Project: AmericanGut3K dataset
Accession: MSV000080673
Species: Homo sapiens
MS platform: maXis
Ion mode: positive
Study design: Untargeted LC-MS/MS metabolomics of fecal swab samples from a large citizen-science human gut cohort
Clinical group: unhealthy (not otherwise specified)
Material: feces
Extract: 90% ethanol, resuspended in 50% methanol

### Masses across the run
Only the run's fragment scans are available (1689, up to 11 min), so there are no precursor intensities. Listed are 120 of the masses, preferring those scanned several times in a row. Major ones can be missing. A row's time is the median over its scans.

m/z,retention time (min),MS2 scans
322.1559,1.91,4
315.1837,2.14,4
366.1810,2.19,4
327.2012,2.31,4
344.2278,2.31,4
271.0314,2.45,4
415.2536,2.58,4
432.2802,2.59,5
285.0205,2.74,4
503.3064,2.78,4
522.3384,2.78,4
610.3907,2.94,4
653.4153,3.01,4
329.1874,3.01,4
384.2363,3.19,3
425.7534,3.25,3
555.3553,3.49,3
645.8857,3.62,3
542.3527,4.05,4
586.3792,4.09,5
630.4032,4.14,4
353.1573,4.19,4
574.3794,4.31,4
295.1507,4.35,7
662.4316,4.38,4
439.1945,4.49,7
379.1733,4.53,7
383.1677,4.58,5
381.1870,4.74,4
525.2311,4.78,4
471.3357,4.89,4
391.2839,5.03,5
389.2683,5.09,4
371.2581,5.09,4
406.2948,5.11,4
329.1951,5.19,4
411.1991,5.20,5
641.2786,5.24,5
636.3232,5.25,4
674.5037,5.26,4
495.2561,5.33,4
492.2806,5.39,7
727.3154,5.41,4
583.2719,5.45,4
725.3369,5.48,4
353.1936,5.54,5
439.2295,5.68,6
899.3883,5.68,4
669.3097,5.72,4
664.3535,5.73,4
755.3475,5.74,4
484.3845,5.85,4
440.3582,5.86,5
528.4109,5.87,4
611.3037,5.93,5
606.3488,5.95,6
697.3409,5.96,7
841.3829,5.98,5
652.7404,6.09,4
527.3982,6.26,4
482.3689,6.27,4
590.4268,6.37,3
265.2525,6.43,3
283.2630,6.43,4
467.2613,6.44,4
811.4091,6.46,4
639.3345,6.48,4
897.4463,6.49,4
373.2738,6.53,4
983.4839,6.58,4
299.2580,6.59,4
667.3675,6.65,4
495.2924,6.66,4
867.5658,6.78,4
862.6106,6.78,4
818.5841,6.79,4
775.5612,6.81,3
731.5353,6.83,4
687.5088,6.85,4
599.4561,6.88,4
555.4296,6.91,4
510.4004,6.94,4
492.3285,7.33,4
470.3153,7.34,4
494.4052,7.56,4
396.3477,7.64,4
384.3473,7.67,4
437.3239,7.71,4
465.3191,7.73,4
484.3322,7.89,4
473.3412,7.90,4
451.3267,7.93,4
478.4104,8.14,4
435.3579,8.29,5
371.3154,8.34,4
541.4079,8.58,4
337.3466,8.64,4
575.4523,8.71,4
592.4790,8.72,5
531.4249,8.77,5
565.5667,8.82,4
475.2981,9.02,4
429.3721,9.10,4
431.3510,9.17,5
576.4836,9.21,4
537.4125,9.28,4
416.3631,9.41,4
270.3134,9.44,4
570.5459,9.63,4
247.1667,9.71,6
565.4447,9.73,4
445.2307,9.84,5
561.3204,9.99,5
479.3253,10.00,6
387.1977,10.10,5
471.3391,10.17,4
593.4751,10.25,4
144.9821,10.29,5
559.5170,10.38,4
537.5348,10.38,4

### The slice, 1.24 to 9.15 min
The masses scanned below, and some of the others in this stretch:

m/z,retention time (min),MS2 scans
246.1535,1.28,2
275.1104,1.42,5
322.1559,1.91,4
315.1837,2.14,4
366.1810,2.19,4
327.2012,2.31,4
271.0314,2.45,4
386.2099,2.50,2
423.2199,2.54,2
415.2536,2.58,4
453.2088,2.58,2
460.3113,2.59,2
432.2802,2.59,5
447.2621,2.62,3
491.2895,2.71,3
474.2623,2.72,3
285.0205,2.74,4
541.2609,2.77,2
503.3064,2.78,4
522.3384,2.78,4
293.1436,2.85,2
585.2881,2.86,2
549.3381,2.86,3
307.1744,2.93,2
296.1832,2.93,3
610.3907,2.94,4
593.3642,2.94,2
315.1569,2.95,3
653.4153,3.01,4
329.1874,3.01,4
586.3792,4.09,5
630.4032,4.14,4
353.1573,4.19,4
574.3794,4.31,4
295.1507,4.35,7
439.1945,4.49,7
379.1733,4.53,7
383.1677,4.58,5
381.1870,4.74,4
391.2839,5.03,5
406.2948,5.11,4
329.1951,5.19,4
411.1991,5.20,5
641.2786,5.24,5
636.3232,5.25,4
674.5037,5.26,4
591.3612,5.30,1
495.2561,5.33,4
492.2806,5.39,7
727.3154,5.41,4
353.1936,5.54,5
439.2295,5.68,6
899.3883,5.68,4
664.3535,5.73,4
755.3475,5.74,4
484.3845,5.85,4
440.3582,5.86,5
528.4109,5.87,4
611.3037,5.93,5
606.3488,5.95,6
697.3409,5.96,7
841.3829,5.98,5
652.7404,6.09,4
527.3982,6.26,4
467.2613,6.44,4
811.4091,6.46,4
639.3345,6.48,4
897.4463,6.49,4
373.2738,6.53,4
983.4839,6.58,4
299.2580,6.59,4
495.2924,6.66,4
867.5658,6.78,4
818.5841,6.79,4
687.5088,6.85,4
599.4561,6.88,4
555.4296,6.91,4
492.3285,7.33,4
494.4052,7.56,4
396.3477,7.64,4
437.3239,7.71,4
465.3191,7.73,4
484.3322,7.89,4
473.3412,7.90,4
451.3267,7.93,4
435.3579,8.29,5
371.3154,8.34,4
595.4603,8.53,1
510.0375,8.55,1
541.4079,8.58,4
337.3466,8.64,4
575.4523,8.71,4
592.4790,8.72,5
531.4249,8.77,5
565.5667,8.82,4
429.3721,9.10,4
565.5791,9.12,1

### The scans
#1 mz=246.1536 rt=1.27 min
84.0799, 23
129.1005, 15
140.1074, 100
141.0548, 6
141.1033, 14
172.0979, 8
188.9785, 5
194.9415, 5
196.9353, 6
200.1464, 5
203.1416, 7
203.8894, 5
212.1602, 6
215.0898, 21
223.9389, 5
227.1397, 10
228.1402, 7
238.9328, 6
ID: Fragments with one fitting formula: 140.1074 C8H14NO+. Formula candidates: C12H24NO2S+, score 0.39.

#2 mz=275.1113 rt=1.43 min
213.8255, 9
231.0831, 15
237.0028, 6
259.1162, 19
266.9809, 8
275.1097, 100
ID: Ion formula probably C11H16N4NaO3+.

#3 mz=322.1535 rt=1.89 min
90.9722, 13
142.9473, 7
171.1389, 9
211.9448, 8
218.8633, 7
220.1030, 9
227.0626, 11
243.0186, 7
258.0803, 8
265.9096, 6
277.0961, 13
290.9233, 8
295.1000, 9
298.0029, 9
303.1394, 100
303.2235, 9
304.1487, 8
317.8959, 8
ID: Ion formula probably C19H20N3O2+. This scan alone may not settle the call.

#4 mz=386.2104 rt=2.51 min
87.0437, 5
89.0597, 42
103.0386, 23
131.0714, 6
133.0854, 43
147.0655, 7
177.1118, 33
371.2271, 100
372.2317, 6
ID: Reads as magnesium adduct ion (MgC13H34N2O9+).

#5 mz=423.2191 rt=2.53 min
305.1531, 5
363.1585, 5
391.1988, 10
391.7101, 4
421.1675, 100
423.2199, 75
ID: Ion formula probably C26H32ClN2O+. This scan alone may not settle the call. Some main peaks are unassigned, so the spectrum may be mixed.

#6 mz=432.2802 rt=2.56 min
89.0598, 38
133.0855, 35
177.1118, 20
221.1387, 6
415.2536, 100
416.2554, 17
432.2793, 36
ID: Likely Nonaethylene glycol, OCCOCCOCCOCCOCCOCCOCCOCCOCCO (C18H38O10, [M+NH4]+). Class: Organooxygen compounds.
Peaks: 89.0598 C4H9O2+ (piece *CCOCCO); 221.1387 C10H21O5+ (piece *CCOCCOCCOCCOCCO); 415.2536 C18H39O10+ loss of NH3; 432.2793 C18H42NO10+ precursor
Ranked candidates for C18H38O10 [M+NH4]+: 87% Nonaethylene glycol, OCCOCCOCCOCCOCCOCCOCCOCCOCCO; 13% not listed

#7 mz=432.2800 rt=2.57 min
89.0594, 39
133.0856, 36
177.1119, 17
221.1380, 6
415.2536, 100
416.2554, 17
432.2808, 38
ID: Likely Nonaethylene glycol, OCCOCCOCCOCCOCCOCCOCCOCCOCCO (C18H38O10, [M+NH4]+). Class: Organooxygen compounds.
Peaks: 89.0594 C4H9O2+ (piece *CCOCCO); 221.1380 C10H21O5+ (piece *CCOCCOCCOCCOCCO); 415.2536 C18H39O10+ loss of NH3; 432.2808 C18H42NO10+ precursor
Ranked candidates for C18H38O10 [M+NH4]+: 87% Nonaethylene glycol, OCCOCCOCCOCCOCCOCCOCCOCCOCCO; 13% not listed

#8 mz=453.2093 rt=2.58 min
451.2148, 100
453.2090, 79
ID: Elutes with scan 6, and together they fit one molecule, C18H38O10, as [M+NH4]+ there and [M+K]+ here. The ion is then C18H38KO10+.

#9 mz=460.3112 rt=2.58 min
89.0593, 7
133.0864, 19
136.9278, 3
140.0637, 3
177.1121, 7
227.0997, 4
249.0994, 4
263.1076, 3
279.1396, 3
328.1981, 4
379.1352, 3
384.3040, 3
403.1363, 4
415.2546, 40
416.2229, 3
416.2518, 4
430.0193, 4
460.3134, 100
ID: C20H46NO10+; most likely C20H42O10 as [M+NH4]+. No structure assigned. Class: Organooxygen compounds. This scan alone may not settle the call.
Peaks: 89.0593 C4H9O2+; 415.2546 C18H39O10+ loss of C2H7N; 460.3134 C20H46NO10+ precursor
Ranked candidates for C20H42O10 [M+NH4]+: 44% PEG-10EO, CCOCCOCCOCCOCCOCCOCCOCCOCCOCCO; 56% not listed

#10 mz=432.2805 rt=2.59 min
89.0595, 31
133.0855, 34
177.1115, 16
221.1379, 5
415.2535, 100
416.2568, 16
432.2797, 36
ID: Likely Nonaethylene glycol, OCCOCCOCCOCCOCCOCCOCCOCCOCCO (C18H38O10, [M+NH4]+). Class: Organooxygen compounds.
Peaks: 89.0595 C4H9O2+ (piece *CCOCCO); 221.1379 C10H21O5+ (piece *CCOCCOCCOCCOCCO); 415.2535 C18H39O10+ loss of NH3; 432.2797 C18H42NO10+ precursor
Ranked candidates for C18H38O10 [M+NH4]+: 87% Nonaethylene glycol, OCCOCCOCCOCCOCCOCCOCCOCCOCCO; 13% not listed

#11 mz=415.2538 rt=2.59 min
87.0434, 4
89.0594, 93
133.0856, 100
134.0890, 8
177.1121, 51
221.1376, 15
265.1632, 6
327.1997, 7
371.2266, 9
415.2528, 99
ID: Appears at about the same time as scan 6, and together they fit one molecule, C18H38O10, as [M+NH4]+ there and [M+H]+ here. Nonaethylene glycol, C18H38O10, [M+H]+, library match (level 2). SMILES OCCOCCOCCOCCOCCOCCOCCOCCOCCO A positional isomer or stereoisomer could give the same spectrum.
Peaks: 87.0434 C4H7O2+; 89.0594 C4H9O2+ (piece *CCOCCO); 221.1376 C10H21O5+ (piece *CCOCCOCCOCCOCCO); 265.1632 C12H25O6+ (piece *CCOCCOCCOCCOCCOCCO); 327.1997 C14H31O8+ (piece *OCCOCCOCCOCCOCCOCCOCCO); 371.2266 C16H35O9+ loss of C2H4O; 415.2528 C18H39O10+ precursor

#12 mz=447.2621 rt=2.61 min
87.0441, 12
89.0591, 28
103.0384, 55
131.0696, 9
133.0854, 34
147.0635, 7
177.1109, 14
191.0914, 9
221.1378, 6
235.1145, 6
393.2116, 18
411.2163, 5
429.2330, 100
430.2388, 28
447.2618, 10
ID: Fragments with one fitting formula: 103.0384 C4H7O3+, 89.0591 C4H9O2+, 87.0441 C4H7O2+.

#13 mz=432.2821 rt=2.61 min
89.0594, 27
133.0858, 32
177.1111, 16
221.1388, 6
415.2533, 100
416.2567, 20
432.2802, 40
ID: Likely Nonaethylene glycol, OCCOCCOCCOCCOCCOCCOCCOCCOCCO (C18H38O10, [M+NH4]+). Class: Organooxygen compounds.
Peaks: 89.0594 C4H9O2+ (piece *CCOCCO); 221.1388 C10H21O5+ (piece *CCOCCOCCOCCOCCO); 415.2533 C18H39O10+ loss of NH3; 432.2802 C18H42NO10+ precursor
Ranked candidates for C18H38O10 [M+NH4]+: 87% Nonaethylene glycol, OCCOCCOCCOCCOCCOCCOCCOCCOCCO; 13% not listed

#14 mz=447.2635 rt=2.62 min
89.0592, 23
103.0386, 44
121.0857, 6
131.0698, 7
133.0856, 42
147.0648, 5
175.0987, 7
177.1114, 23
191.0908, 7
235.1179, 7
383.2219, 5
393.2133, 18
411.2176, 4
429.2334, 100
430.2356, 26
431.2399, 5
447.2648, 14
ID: Fragments with one fitting formula: 121.0857 C5H13O3+, 103.0386 C4H7O3+, 89.0592 C4H9O2+.

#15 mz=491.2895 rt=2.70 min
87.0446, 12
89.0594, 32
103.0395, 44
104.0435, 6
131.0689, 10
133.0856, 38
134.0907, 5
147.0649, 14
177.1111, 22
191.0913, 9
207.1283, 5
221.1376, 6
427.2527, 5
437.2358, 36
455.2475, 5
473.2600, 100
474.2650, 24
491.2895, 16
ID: Ion formula probably C28H44O5P+. This spectrum alone may not be enough to confirm it.

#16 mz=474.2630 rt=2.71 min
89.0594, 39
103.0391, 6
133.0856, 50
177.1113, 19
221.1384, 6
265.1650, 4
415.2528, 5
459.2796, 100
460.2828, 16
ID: Fragments with one fitting formula: 103.0391 C4H7O3+, 89.0594 C4H9O2+.

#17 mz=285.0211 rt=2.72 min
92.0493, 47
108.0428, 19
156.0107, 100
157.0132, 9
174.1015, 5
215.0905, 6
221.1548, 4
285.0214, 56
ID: Likely Sulfachloropyridazine, Nc1ccc(S(=O)(=O)Nc2ccc(Cl)nn2)cc1 (C10H9ClN4O2S, [M+H]+). Class: Benzene and substituted derivatives.
Peaks: 92.0493 C6H6N+ (piece *c1ccc(N)cc1); 108.0428 C4H4N4+•; 156.0107 C6H6NO2S+ (piece *S(=O)(=O)c1ccc(N)cc1); 285.0214 C10H10ClN4O2S+ precursor
Ranked candidates for C10H9ClN4O2S [M+H]+: 89% Sulfachloropyridazine, Nc1ccc(S(=O)(=O)Nc2ccc(Cl)nn2)cc1; 4% Sulfaclozine, Nc1ccc(S(=O)(=O)Nc2cncc(Cl)n2)cc1; 7% not listed

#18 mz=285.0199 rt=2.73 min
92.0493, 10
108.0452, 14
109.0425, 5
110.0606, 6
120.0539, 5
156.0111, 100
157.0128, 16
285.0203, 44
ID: [M+H]+ of C10H9ClN4O2S; probably Sulfachloropyridazine, Nc1ccc(S(=O)(=O)Nc2ccc(Cl)nn2)cc1 or a near isomer. Class: Benzene and substituted derivatives. This scan alone may not settle the call.
Peaks: 92.0493 C6H6N+; 108.0452 C6H6NO+; 110.0606 C6H8NO+; 156.0111 C6H6NO2S+; 285.0203 C10H10ClN4O2S+ precursor

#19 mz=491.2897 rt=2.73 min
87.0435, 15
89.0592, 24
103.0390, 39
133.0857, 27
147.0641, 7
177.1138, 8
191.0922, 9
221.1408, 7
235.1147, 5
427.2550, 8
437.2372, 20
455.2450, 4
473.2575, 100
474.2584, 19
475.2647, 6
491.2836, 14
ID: Ion formula probably C28H44O5P+. This spectrum alone may not be enough to confirm it.

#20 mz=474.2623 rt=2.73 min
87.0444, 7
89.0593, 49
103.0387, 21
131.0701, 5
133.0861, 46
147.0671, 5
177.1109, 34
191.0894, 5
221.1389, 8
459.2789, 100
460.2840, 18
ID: Fragments with one fitting formula: 103.0387 C4H7O3+, 89.0593 C4H9O2+, 87.0444 C4H7O2+.

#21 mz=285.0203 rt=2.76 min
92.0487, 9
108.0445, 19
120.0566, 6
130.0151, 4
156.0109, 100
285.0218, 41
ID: Likely Sulfachloropyridazine, Nc1ccc(S(=O)(=O)Nc2ccc(Cl)nn2)cc1 (C10H9ClN4O2S, [M+H]+). Class: Benzene and substituted derivatives.
Peaks: 92.0487 C6H6N+ (piece *c1ccc(N)cc1); 108.0445 C6H6NO+; 156.0109 C6H6NO2S+ (piece *S(=O)(=O)c1ccc(N)cc1); 285.0218 C10H10ClN4O2S+ precursor
Ranked candidates for C10H9ClN4O2S [M+H]+: 88% Sulfachloropyridazine, Nc1ccc(S(=O)(=O)Nc2ccc(Cl)nn2)cc1; 4% Sulfaclozine, Nc1ccc(S(=O)(=O)Nc2cncc(Cl)n2)cc1; 8% not listed

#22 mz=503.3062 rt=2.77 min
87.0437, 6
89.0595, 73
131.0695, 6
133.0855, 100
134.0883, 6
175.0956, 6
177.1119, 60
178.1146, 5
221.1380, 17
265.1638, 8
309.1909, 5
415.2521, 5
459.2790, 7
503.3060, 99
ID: [M+H]+, C22H46O12, OCCOCCOCCOCCOCCOCCOCCOCCOCCOCCOCCO, undecaethylene glycol [level 2].
Peaks: 87.0437 C4H7O2+; 89.0595 C4H9O2+ (piece *CCOCCO); 131.0695 C6H11O3+; 175.0956 C8H15O4+; 221.1380 C10H21O5+ (piece *CCOCCOCCOCCOCCO); 265.1638 C12H25O6+ (piece *CCOCCOCCOCCOCCOCCO); 503.3060 C22H47O12+ precursor

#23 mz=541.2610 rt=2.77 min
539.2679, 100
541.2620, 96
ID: Appears at about the same time as scan 22, and the two masses fit one molecule, C22H46O12, as [M+H]+ there and [M+K]+ here. So this ion is probably C22H46KO12+.

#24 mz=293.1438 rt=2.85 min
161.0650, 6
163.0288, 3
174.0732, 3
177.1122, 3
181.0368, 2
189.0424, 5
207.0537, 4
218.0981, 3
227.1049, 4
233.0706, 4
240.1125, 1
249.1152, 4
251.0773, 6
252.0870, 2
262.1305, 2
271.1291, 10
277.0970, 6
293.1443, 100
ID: Reads as calcium adduct ion (CaC15H25O3+).

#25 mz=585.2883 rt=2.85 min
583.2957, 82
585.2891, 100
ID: Ion formula probably C24H50KO13+. This scan alone may not settle the call.

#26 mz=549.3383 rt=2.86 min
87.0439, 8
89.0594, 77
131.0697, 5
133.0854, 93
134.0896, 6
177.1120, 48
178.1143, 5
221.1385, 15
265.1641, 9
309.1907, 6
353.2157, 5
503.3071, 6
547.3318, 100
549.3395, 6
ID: Fragments with one fitting formula: 89.0594 C4H9O2+, 87.0439 C4H7O2+.

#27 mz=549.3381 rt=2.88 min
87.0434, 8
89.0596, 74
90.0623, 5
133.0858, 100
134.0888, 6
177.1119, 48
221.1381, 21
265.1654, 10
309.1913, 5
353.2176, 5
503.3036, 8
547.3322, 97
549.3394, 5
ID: Fragments with one fitting formula: 89.0596 C4H9O2+, 87.0434 C4H7O2+.

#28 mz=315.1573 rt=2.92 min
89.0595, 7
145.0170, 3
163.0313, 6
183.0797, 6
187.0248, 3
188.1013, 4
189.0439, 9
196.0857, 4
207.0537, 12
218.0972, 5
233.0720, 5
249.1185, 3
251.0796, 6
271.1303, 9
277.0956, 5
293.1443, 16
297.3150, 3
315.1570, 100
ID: Ion formula probably C19H23O4+. This scan alone may not settle the call.

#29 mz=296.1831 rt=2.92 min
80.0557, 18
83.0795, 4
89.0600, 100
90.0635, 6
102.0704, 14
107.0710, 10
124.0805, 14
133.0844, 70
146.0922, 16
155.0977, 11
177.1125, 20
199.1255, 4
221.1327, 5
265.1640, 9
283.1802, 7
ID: Fragments with one fitting formula: 107.0710 C4H11O3+, 89.0600 C4H9O2+.

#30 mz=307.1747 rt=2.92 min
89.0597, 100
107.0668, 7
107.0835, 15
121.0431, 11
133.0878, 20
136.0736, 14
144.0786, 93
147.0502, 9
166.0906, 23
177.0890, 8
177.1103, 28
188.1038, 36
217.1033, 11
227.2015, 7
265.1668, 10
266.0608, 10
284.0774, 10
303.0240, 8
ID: Fragments with one fitting formula: 89.0597 C4H9O2+. Formula candidates: C14H27O7+, score 0.18.

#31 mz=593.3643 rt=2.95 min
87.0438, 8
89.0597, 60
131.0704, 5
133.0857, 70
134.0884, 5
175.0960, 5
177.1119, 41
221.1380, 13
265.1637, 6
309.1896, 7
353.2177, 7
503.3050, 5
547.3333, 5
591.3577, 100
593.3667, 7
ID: Fragments with one fitting formula: 89.0597 C4H9O2+, 87.0438 C4H7O2+.

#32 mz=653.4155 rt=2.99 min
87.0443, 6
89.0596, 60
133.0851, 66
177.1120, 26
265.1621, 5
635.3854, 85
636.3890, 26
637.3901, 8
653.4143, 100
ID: Fragments with one fitting formula: 89.0596 C4H9O2+, 87.0443 C4H7O2+.

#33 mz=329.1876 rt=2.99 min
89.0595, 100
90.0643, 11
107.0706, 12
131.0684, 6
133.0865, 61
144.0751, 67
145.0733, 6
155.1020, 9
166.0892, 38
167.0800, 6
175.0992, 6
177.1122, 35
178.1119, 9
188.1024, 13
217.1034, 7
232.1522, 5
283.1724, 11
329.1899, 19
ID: Ion formula probably C19H25N2O3+. This scan alone may not settle the call.

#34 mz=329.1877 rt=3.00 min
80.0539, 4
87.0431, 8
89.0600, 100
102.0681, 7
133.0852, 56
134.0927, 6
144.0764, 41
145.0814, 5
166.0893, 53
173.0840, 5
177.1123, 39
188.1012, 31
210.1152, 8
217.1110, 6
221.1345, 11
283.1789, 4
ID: Ion formula probably C19H25N2O3+. This scan alone may not settle the call.

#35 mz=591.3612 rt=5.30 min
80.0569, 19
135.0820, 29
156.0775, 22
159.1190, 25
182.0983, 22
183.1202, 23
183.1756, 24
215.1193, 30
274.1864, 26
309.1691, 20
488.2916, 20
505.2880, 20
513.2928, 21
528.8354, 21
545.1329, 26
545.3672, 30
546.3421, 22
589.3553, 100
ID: Unassigned.

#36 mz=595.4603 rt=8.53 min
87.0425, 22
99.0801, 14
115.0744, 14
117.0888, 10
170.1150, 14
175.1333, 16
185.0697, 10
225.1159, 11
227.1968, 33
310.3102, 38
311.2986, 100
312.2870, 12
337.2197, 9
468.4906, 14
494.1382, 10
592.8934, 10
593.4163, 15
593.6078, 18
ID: Unknown.

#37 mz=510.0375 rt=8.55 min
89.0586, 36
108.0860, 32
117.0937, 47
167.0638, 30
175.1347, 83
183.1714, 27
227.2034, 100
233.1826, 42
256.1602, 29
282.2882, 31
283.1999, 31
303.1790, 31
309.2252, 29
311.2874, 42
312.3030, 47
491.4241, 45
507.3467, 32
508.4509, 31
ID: Fragments with one fitting formula: 89.0586 C4H9O2+.

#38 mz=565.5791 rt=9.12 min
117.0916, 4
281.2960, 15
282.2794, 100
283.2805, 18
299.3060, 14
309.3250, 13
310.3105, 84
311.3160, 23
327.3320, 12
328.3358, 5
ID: Formula candidates: C35H73N4O+, score 0.12.

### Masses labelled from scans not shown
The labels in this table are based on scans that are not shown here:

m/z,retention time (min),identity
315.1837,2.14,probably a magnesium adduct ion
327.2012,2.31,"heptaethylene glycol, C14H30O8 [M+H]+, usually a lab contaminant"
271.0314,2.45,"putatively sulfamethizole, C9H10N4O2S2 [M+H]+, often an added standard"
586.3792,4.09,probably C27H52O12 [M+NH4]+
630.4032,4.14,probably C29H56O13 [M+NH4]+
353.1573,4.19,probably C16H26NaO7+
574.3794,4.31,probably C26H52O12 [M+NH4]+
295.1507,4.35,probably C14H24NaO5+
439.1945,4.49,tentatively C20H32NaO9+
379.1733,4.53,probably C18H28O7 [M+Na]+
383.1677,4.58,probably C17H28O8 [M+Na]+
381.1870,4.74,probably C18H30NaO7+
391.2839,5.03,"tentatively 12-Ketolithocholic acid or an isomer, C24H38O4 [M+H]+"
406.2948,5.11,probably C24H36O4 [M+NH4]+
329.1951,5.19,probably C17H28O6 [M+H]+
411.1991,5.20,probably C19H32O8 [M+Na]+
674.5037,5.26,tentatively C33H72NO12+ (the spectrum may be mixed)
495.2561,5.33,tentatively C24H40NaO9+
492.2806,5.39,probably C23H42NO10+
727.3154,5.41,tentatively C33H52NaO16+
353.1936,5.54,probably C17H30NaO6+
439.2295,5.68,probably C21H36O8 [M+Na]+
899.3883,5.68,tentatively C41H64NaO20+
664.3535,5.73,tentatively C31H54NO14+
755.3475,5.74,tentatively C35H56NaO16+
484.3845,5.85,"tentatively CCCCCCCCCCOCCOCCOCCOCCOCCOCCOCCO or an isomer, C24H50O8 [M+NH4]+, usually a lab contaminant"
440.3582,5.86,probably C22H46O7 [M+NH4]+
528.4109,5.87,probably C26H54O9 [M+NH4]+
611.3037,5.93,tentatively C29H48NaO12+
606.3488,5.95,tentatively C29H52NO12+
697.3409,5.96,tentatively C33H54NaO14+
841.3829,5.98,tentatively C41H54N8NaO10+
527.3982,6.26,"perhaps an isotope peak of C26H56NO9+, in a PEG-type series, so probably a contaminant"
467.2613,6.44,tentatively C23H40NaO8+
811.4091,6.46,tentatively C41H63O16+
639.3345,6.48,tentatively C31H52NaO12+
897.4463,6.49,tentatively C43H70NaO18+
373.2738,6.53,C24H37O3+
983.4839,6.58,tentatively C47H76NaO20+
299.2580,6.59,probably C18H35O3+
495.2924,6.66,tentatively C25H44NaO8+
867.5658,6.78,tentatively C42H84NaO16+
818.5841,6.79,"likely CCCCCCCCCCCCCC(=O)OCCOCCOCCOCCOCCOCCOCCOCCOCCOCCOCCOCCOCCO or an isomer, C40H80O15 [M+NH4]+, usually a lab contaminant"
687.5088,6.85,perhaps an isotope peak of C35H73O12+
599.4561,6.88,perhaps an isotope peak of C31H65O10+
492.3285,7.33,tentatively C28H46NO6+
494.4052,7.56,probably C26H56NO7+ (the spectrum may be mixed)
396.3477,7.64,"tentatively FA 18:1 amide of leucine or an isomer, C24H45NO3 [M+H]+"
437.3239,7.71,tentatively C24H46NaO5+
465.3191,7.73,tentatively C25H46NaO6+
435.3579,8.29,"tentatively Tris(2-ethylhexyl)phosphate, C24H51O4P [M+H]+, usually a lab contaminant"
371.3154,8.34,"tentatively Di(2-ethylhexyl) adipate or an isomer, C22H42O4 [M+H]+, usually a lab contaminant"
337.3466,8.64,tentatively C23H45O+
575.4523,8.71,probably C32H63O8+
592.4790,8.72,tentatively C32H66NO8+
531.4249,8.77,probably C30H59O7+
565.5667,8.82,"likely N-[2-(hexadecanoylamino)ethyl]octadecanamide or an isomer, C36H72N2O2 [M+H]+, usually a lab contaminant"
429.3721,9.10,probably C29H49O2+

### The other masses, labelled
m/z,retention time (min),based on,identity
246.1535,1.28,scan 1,unknown
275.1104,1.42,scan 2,tentatively C11H16N4NaO3+
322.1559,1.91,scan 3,tentatively C19H20N3O2+
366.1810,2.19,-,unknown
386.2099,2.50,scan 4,probably a magnesium adduct ion
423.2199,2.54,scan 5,tentatively C26H32ClN2O+ (the spectrum may be mixed)
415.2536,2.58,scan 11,"putatively Nonaethylene glycol, C18H38O10 [M+H]+, usually a lab contaminant"
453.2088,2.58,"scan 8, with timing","probably [M+K]+ of the molecule that gives 415.2536 (putatively Nonaethylene glycol), usually a lab contaminant"
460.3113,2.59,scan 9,probably C20H42O10 [M+NH4]+
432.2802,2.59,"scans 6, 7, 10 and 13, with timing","probably [M+NH4]+ of the molecule that gives 415.2536 (putatively Nonaethylene glycol), usually a lab contaminant"
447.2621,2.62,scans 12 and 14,unknown
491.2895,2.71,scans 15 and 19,tentatively C28H44O5P+
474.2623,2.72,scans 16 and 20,unknown
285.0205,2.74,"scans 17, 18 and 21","likely Sulfachloropyridazine, C10H9ClN4O2S [M+H]+, often an added standard"
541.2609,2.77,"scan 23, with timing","probably [M+K]+ of the molecule that gives 503.3064 (putatively undecaethylene glycol), usually a lab contaminant"
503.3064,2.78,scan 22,"putatively undecaethylene glycol, C22H46O12 [M+H]+, usually a lab contaminant"
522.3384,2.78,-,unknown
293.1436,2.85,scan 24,probably a calcium adduct ion
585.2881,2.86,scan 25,tentatively C24H50KO13+
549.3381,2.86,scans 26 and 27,unknown
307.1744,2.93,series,"probably an ethoxylated polymer, one of a series 44.026 Da apart in neutral mass"
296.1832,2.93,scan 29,unknown
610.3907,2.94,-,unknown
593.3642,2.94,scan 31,unknown
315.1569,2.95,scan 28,tentatively C19H23O4+
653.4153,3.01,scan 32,unknown
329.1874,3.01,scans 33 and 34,tentatively C19H25N2O3+
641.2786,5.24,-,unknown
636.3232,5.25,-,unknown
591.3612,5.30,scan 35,unknown
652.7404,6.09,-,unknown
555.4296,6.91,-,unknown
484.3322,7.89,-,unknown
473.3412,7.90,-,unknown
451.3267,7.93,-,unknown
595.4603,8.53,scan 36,unknown
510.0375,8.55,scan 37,unknown
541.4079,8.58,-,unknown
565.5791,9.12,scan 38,unknown

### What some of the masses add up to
- At 2.58 min, 3 masses probably come from one molecule, putatively Nonaethylene glycol (C18H38O10), usually a lab contaminant: 415.2536 [M+H]+, 432.2802 [M+NH4]+ and 453.2088 [M+K]+.
- At 2.78 min, 2 masses probably come from one molecule, putatively undecaethylene glycol (C22H46O12), usually a lab contaminant: 503.3064 [M+H]+ and 541.2609 [M+K]+.